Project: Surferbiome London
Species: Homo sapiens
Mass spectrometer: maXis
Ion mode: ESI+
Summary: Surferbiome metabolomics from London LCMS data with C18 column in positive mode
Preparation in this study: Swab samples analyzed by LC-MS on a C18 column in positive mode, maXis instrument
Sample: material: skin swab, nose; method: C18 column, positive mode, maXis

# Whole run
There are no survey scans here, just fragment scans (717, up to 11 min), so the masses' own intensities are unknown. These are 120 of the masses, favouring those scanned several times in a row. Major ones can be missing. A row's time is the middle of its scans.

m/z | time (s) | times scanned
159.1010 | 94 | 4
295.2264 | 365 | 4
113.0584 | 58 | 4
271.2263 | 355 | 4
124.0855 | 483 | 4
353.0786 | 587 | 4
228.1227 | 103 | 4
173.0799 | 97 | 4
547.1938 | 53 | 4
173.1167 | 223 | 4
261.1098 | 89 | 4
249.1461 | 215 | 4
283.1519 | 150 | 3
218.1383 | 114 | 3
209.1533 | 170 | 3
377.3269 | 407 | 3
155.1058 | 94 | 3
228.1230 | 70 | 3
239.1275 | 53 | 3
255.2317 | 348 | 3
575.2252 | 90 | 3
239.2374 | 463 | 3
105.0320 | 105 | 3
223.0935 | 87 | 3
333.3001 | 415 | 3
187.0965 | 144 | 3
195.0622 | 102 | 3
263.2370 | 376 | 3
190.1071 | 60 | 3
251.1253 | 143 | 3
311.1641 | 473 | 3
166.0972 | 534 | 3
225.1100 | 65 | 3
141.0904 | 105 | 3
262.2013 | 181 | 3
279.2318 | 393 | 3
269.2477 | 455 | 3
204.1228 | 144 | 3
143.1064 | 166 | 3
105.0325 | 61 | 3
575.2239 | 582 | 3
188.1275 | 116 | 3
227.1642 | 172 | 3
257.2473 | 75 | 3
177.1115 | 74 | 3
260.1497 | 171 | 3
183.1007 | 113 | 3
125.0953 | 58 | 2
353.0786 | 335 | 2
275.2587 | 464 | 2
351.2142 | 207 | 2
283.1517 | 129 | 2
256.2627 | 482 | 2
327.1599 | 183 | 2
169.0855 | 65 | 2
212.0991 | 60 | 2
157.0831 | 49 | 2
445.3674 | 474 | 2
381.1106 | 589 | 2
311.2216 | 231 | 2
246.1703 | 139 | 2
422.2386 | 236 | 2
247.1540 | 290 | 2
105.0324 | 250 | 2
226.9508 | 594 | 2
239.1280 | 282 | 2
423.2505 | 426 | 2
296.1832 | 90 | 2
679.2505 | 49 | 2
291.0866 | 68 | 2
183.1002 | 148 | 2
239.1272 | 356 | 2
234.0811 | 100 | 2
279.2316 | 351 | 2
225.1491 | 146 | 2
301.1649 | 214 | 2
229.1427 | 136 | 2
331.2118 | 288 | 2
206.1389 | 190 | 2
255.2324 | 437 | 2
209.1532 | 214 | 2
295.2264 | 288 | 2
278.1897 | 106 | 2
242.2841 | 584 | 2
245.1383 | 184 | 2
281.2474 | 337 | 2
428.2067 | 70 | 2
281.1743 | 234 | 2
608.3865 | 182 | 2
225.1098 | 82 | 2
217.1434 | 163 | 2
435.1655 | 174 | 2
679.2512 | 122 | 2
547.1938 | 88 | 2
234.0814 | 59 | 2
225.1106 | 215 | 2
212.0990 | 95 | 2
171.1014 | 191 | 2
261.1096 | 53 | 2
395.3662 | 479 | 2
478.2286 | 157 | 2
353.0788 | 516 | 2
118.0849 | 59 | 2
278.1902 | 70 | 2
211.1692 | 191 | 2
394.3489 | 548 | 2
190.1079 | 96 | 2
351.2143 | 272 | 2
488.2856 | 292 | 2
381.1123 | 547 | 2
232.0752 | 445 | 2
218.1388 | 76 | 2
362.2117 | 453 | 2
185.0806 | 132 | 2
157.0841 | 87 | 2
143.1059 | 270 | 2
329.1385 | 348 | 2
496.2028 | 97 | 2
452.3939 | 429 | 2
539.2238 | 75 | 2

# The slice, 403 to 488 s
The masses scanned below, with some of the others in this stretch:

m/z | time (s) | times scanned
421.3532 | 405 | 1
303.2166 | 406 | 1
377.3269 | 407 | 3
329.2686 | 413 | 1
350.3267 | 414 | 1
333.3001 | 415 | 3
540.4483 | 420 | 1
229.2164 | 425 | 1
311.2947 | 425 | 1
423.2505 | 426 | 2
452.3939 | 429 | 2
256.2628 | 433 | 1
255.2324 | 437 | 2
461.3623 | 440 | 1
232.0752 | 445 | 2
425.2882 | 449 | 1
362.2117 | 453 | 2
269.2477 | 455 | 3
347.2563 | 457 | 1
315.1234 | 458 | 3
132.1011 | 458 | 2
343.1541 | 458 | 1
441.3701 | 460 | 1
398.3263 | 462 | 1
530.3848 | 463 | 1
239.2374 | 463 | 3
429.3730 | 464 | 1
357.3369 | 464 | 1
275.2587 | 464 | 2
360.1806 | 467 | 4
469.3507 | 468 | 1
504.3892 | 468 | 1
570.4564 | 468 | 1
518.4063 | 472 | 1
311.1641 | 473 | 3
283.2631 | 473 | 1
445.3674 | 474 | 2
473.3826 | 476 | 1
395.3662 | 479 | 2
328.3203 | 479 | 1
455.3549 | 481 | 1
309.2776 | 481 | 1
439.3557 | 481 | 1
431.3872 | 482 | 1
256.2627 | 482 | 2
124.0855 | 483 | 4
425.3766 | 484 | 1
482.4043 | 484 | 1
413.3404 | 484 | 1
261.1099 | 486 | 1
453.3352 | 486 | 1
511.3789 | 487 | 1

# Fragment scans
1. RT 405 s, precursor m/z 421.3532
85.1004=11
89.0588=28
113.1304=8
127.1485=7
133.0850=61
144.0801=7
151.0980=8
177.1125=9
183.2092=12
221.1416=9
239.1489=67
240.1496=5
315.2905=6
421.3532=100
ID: Ion C23H49O6+, likely [M+H]+ of C23H48O6; structure open. Estimated probability 0.93. Likely class: Organooxygen compounds.
Peaks:
- 85.1004 C6H13+
- 127.1485 C9H19+
- 183.2092 C13H27+
- 239.1489 C10H23O6+
- 421.3532 precursor
Candidates for C23H48O6 [M+H]+, with the chance of each:
- 0.46 2-[2-[2-[2-(2-tridecoxyethoxy)ethoxy]ethoxy]ethoxy]ethanol, CCCCCCCCCCCCCOCCOCCOCCOCCOCCO
- 0.04 CC(C)CC(C)CC(C)CC(C)COCCOCCOCCOCCOCCO
- 0.03 CC(C)CC(C)CCCC(C)CCOCCOCCOCCOCCOCCO
- 0.47 something else

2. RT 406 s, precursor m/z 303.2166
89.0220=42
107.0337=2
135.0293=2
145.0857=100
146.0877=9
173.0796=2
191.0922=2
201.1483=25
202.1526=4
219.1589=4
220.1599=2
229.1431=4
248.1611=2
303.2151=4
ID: Ion C16H31O5+, likely [M+H]+ of C16H30O5; structure open. Estimated probability 0.98. Likely class: Fatty Acyls.
Peaks:
- 89.0220 C3H5O3+
- 145.0857 C7H13O3+
- 201.1483 C11H21O3+
- 219.1589 C11H23O4+
- 303.2151 precursor
Candidates for C16H30O5 [M+H]+, with the chance of each:
- 0.50 dibutyl 2-butoxybutanedioate, CCCCOC(=O)CC(OCCCC)C(=O)OCCCC
- 0.15 bis(2-methylpropyl) 2-(2-methylpropoxy)butanedioate, CC(C)COC(=O)CC(OCC(C)C)C(=O)OCC(C)C
- 0.35 something else

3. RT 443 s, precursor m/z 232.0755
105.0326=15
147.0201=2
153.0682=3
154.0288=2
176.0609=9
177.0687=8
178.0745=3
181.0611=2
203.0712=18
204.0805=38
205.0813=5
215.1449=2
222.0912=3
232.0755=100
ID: Tentative composition C16H10NO+. Estimated probability 0.66.
Peaks:
- 105.0326 C7H5O+
- 176.0609 C14H8+•
- 177.0687 C14H9+
- 203.0712 C15H9N+•
- 204.0805 C15H10N+
- 232.0755 precursor
Candidates, with the chance of each:
- 0.17 2-(10-oxoanthracen-9-ylidene)acetonitrile, N#CC=C1c2ccccc2C(=O)c2ccccc21 as [M+H]+
- 0.07 2-Cyano-3,3-diphenylacrylic acid, N#CC(C(=O)O)=C(c1ccccc1)c1ccccc1 as [M+H-H2O]+
- 0.76 something else

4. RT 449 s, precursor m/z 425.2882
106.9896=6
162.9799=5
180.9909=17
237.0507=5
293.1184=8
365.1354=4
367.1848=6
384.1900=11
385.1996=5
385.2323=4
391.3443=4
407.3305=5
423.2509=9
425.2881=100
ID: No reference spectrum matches. No formula scored well.

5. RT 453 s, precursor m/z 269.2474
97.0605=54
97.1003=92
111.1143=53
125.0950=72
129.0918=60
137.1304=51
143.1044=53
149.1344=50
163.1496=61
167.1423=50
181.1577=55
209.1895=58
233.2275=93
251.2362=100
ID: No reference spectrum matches. No formula scored well. Mass differences fit H2O to 251.2362. Small ions: 97.1003 C7H13+.

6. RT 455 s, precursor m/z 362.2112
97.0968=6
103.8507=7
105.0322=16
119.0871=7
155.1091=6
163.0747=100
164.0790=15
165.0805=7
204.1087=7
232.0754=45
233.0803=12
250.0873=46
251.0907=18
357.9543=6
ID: [M+H]+ of C24H27NO2, probably Octocrylene, CCCCC(CC)COC(=O)C(C#N)=C(c1ccccc1)c1ccccc1. Estimated probability 0.77. Likely class: Benzene and substituted derivatives. A better scan would help confirm this.
Peaks:
- 105.0322 C7H5O+
- 163.0747 C10H11O2+
- 232.0754 C16H10NO+ from *C(=O)C(C#N)=C(c1ccccc1)c1ccccc1
Candidates for C24H27NO2 [M+H]+, with the chance of each:
- 0.77 Octocrylene, CCCCC(CC)COC(=O)C(C#N)=C(c1ccccc1)c1ccccc1
- 0.04 octan-2-yl 2-cyano-3,3-diphenylprop-2-enoate, CCCCCCC(C)OC(=O)C(C#N)=C(c1ccccc1)c1ccccc1
- 0.19 something else

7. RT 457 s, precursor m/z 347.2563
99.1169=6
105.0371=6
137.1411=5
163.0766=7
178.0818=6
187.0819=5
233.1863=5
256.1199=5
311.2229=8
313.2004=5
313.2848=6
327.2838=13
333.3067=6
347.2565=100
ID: Ion formula C20H36NaO3+; adduct and structure open. Another ion of the same compound would help confirm this.

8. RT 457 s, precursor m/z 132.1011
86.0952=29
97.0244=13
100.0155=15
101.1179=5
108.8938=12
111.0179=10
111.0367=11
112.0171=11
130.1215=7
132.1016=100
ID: Tentative composition C6H14NO2+. A better scan would help confirm this.

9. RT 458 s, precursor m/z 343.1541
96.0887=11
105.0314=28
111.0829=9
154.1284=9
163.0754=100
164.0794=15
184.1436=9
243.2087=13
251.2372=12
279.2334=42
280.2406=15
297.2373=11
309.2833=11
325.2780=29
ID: Ion C20H23O5+, likely [M+H]+ of C20H22O5; structure open. Some main peaks are unassigned, so the spectrum may be mixed.

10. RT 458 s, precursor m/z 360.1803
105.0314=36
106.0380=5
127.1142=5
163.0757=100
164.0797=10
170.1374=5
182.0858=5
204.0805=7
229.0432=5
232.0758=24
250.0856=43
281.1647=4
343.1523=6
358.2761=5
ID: Ion formula C20H26NO5+; adduct and structure open.

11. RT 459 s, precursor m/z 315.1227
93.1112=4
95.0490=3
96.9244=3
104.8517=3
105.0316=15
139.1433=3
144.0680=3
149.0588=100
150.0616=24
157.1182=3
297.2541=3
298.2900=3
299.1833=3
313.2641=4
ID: Ion C18H19O5+, likely [M+H]+ of C18H18O5; structure open. A better scan would help confirm this. Estimated probability 0.74.
Peaks:
- 149.0588 C9H9O2+
Candidates for C18H18O5 [M+H]+, with the chance of each:
- 0.17 Diethylene glycol dibenzoate, O=C(OCCOCCOC(=O)c1ccccc1)c1ccccc1
- 0.83 something else

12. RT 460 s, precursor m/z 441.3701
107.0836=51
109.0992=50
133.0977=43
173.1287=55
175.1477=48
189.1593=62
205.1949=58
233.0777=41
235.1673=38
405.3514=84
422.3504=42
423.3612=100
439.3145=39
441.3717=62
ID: Ion formula C30H49O2+; adduct and structure open. A better scan would help confirm this. Some main peaks are unassigned, so the spectrum may be mixed.

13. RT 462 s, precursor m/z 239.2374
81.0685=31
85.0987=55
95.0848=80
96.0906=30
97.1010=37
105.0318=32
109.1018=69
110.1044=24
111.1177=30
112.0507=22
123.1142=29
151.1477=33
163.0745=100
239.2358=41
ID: Tentative composition C16H31O+. A better scan would help confirm this. Some main peaks are unassigned, so the spectrum may be mixed.

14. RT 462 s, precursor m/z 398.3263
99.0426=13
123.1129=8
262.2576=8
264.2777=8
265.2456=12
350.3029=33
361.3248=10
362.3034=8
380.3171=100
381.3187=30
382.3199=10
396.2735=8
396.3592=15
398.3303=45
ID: Tentative composition C23H44NO4+.

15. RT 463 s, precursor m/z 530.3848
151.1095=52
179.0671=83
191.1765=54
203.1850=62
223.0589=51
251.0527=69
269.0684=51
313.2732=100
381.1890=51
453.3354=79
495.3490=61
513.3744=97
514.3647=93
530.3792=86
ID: Tentative composition C32H52NO5+.

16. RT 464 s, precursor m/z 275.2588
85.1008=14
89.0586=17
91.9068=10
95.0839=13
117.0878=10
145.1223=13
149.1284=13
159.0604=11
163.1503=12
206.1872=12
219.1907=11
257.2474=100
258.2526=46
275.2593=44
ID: Tentative composition C16H35O3+. Estimated probability 0.58.
Peaks:
- 85.1008 C6H13+
- 145.1223 C8H17O2+
- 257.2474 C16H33O2+
- 275.2593 precursor

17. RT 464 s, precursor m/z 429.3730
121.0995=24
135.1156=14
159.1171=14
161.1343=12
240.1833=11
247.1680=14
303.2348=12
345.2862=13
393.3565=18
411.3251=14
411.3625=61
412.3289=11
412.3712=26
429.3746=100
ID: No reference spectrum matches. No formula scored well. Small ions: 159.1171 C12H15+, 135.1156 C10H15+.

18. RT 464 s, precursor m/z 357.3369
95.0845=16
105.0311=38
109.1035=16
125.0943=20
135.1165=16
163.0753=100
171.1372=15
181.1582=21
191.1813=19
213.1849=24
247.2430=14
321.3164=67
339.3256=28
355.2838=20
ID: Tentative composition C22H45O3+.

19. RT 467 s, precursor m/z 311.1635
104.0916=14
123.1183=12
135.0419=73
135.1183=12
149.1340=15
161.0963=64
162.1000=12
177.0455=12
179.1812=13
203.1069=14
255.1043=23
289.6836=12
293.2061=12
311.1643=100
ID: Tentative composition C20H23O3+. Some main peaks are unassigned, so the spectrum may be mixed.

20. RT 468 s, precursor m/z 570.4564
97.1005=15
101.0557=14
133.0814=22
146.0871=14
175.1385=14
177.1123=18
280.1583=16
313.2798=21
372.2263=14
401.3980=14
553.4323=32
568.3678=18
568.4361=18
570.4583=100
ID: Tentative composition C29H64NO9+. This spectrum alone may not be enough to confirm it.

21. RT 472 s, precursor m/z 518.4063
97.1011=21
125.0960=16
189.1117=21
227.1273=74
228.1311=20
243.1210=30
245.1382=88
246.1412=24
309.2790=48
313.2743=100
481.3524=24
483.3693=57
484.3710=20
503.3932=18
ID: Tentative composition C28H56NO7+.
Peaks:
- 97.1011 C7H13+
- 125.0960 C8H13O+
- 189.1117 C9H17O4+
- 227.1273 C12H19O4+
- 243.1210 C12H19O5+
- 245.1382 C12H21O5+
- 309.2790 C20H37O2+
- 313.2743 C19H37O3+

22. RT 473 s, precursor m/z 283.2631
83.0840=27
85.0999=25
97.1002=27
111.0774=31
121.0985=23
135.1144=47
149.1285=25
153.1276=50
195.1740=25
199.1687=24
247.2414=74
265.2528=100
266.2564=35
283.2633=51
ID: Ion formula C18H35O2+; adduct and structure open. Estimated probability 1.00. Likely class: Fatty Acyls.
Peaks:
- 85.0999 C6H13+
- 97.1002 C7H13+
- 153.1276 C10H17O+
- 195.1740 C13H23O+
- 199.1687 C12H23O2+
- 247.2414 C18H31+
- 265.2528 C18H33O+
- 283.2633 precursor

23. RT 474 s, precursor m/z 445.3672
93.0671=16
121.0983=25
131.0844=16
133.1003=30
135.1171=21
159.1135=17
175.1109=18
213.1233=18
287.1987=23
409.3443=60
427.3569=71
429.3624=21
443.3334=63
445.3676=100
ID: Ion formula C29H49O3+; adduct and structure open.

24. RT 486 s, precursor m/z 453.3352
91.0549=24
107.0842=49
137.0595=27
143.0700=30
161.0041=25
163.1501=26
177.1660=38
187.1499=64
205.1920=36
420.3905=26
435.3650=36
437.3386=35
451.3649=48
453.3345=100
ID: Tentative composition C28H46NaO3+. Another ion of the same compound would help confirm this.

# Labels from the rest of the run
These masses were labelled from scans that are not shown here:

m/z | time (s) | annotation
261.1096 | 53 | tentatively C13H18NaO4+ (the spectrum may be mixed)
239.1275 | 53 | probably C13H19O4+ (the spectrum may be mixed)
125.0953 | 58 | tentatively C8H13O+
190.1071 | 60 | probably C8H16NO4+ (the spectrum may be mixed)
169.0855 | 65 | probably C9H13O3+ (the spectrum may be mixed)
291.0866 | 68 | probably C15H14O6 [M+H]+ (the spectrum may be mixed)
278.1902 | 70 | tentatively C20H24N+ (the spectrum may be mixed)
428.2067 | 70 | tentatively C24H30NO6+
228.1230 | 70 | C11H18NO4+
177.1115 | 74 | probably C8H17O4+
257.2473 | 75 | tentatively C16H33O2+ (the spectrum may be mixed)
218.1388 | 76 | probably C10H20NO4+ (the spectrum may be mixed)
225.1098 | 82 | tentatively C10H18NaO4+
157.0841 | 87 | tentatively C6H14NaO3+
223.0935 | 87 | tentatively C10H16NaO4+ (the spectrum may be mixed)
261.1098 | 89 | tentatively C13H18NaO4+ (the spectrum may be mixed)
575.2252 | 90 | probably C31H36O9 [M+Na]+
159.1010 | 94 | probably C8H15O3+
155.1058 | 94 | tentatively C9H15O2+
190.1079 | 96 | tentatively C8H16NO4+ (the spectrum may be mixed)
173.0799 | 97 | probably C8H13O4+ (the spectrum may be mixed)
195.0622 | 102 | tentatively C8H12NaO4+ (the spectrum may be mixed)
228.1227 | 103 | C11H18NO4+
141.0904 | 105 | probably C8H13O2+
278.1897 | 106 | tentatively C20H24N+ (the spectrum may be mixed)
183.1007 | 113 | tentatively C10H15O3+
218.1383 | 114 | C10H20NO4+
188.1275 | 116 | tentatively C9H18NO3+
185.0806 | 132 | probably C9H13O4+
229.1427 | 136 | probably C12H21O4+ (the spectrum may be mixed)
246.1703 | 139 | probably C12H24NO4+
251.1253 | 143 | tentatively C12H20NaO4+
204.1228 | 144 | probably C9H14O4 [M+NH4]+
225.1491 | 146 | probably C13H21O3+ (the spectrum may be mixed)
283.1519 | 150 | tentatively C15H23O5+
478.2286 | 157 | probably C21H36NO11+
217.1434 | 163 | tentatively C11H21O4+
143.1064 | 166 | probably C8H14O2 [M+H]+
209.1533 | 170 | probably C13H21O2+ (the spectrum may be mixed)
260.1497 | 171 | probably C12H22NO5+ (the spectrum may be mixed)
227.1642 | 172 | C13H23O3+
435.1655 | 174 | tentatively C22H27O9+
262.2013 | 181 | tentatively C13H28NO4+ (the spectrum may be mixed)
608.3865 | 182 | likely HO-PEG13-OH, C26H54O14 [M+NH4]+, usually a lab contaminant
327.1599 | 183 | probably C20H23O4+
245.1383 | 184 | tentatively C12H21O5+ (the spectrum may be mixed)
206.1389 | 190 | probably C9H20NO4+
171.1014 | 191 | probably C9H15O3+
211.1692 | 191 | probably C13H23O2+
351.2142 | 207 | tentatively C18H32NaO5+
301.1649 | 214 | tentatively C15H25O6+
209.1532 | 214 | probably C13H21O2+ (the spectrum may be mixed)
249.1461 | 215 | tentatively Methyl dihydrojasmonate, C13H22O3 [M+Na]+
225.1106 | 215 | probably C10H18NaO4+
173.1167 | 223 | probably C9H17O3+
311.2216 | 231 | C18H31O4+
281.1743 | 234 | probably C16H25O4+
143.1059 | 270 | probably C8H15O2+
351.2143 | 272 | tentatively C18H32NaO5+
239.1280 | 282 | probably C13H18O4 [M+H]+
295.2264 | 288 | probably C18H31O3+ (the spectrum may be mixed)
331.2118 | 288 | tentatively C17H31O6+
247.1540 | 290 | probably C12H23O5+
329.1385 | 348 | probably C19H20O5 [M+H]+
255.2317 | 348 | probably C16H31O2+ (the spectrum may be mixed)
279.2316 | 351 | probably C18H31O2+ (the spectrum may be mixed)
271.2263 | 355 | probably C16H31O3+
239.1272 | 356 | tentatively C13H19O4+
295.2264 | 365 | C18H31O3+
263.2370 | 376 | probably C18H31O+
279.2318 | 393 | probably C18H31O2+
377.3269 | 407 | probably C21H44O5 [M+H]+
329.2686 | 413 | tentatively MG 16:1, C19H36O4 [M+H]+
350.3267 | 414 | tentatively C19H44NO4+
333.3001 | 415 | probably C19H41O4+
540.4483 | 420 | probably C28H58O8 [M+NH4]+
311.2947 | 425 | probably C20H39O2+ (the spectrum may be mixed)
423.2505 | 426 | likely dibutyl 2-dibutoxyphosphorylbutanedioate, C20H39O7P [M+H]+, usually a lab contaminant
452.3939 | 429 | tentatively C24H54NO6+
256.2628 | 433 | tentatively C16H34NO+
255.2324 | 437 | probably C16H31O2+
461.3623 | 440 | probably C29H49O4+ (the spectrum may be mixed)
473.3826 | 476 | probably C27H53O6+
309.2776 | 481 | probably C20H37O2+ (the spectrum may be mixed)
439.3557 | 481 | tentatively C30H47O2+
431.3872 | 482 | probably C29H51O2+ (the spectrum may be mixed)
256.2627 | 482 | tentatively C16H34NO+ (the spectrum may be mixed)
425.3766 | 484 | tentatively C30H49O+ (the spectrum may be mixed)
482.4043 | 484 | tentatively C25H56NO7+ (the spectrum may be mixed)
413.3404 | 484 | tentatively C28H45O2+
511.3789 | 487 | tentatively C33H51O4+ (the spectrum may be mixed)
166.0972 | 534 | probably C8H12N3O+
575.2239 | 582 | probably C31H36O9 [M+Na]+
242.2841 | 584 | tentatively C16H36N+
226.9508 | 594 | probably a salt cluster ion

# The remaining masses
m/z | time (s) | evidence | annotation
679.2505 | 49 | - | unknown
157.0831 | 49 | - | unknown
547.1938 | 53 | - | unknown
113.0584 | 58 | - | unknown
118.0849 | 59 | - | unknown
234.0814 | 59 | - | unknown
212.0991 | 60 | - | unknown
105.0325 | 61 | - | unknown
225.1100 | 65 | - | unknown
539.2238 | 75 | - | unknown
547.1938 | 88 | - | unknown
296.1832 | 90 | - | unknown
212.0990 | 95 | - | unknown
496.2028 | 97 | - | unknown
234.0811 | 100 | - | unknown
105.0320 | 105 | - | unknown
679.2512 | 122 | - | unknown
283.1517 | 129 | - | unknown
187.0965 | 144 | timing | probably [M+H]+ of the molecule that gives 204.1228 (C9H14O4)
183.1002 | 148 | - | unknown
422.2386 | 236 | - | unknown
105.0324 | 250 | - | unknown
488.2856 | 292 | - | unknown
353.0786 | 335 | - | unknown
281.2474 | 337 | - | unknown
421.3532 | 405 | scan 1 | probably C23H48O6 [M+H]+
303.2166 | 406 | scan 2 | probably C16H30O5 [M+H]+
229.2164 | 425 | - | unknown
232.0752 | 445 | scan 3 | tentatively C16H10NO+
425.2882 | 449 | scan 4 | unknown
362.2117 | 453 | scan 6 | likely Octocrylene, C24H27NO2 [M+H]+, usually a lab contaminant
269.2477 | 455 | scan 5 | unknown
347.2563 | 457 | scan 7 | probably C20H36NaO3+
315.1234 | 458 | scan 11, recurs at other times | probably C18H18O5 [M+H]+ (perhaps background, or a peak's tail)
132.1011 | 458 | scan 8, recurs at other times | tentatively C6H14NO2+ (perhaps background, or a peak's tail)
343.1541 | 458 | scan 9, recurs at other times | probably C20H22O5 [M+H]+ (the spectrum may be mixed) (perhaps background, or a peak's tail)
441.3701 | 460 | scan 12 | probably C30H49O2+ (the spectrum may be mixed)
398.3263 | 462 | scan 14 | tentatively C23H44NO4+
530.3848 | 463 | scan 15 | tentatively C32H52NO5+
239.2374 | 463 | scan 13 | tentatively C16H31O+ (the spectrum may be mixed)
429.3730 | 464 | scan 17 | unknown
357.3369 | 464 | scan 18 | tentatively C22H45O3+
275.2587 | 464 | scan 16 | tentatively C16H35O3+
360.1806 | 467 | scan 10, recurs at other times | probably C20H26NO5+ (perhaps background, or a peak's tail)
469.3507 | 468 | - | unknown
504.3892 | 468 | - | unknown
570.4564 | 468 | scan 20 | tentatively C29H64NO9+
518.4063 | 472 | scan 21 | tentatively C28H56NO7+
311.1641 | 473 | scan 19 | tentatively C20H23O3+ (the spectrum may be mixed)
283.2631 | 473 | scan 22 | C18H35O2+
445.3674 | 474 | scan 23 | probably C29H49O3+
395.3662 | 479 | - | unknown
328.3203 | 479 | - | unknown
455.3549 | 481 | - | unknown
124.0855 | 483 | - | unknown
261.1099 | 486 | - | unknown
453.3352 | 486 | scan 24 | tentatively C28H46NaO3+
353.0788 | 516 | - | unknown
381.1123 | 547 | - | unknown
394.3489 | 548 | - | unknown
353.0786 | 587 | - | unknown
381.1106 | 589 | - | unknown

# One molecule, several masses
- At 144 s, 2 masses probably come from one molecule, C9H14O4: 204.1228 [M+NH4]+ and 187.0965 [M+H]+.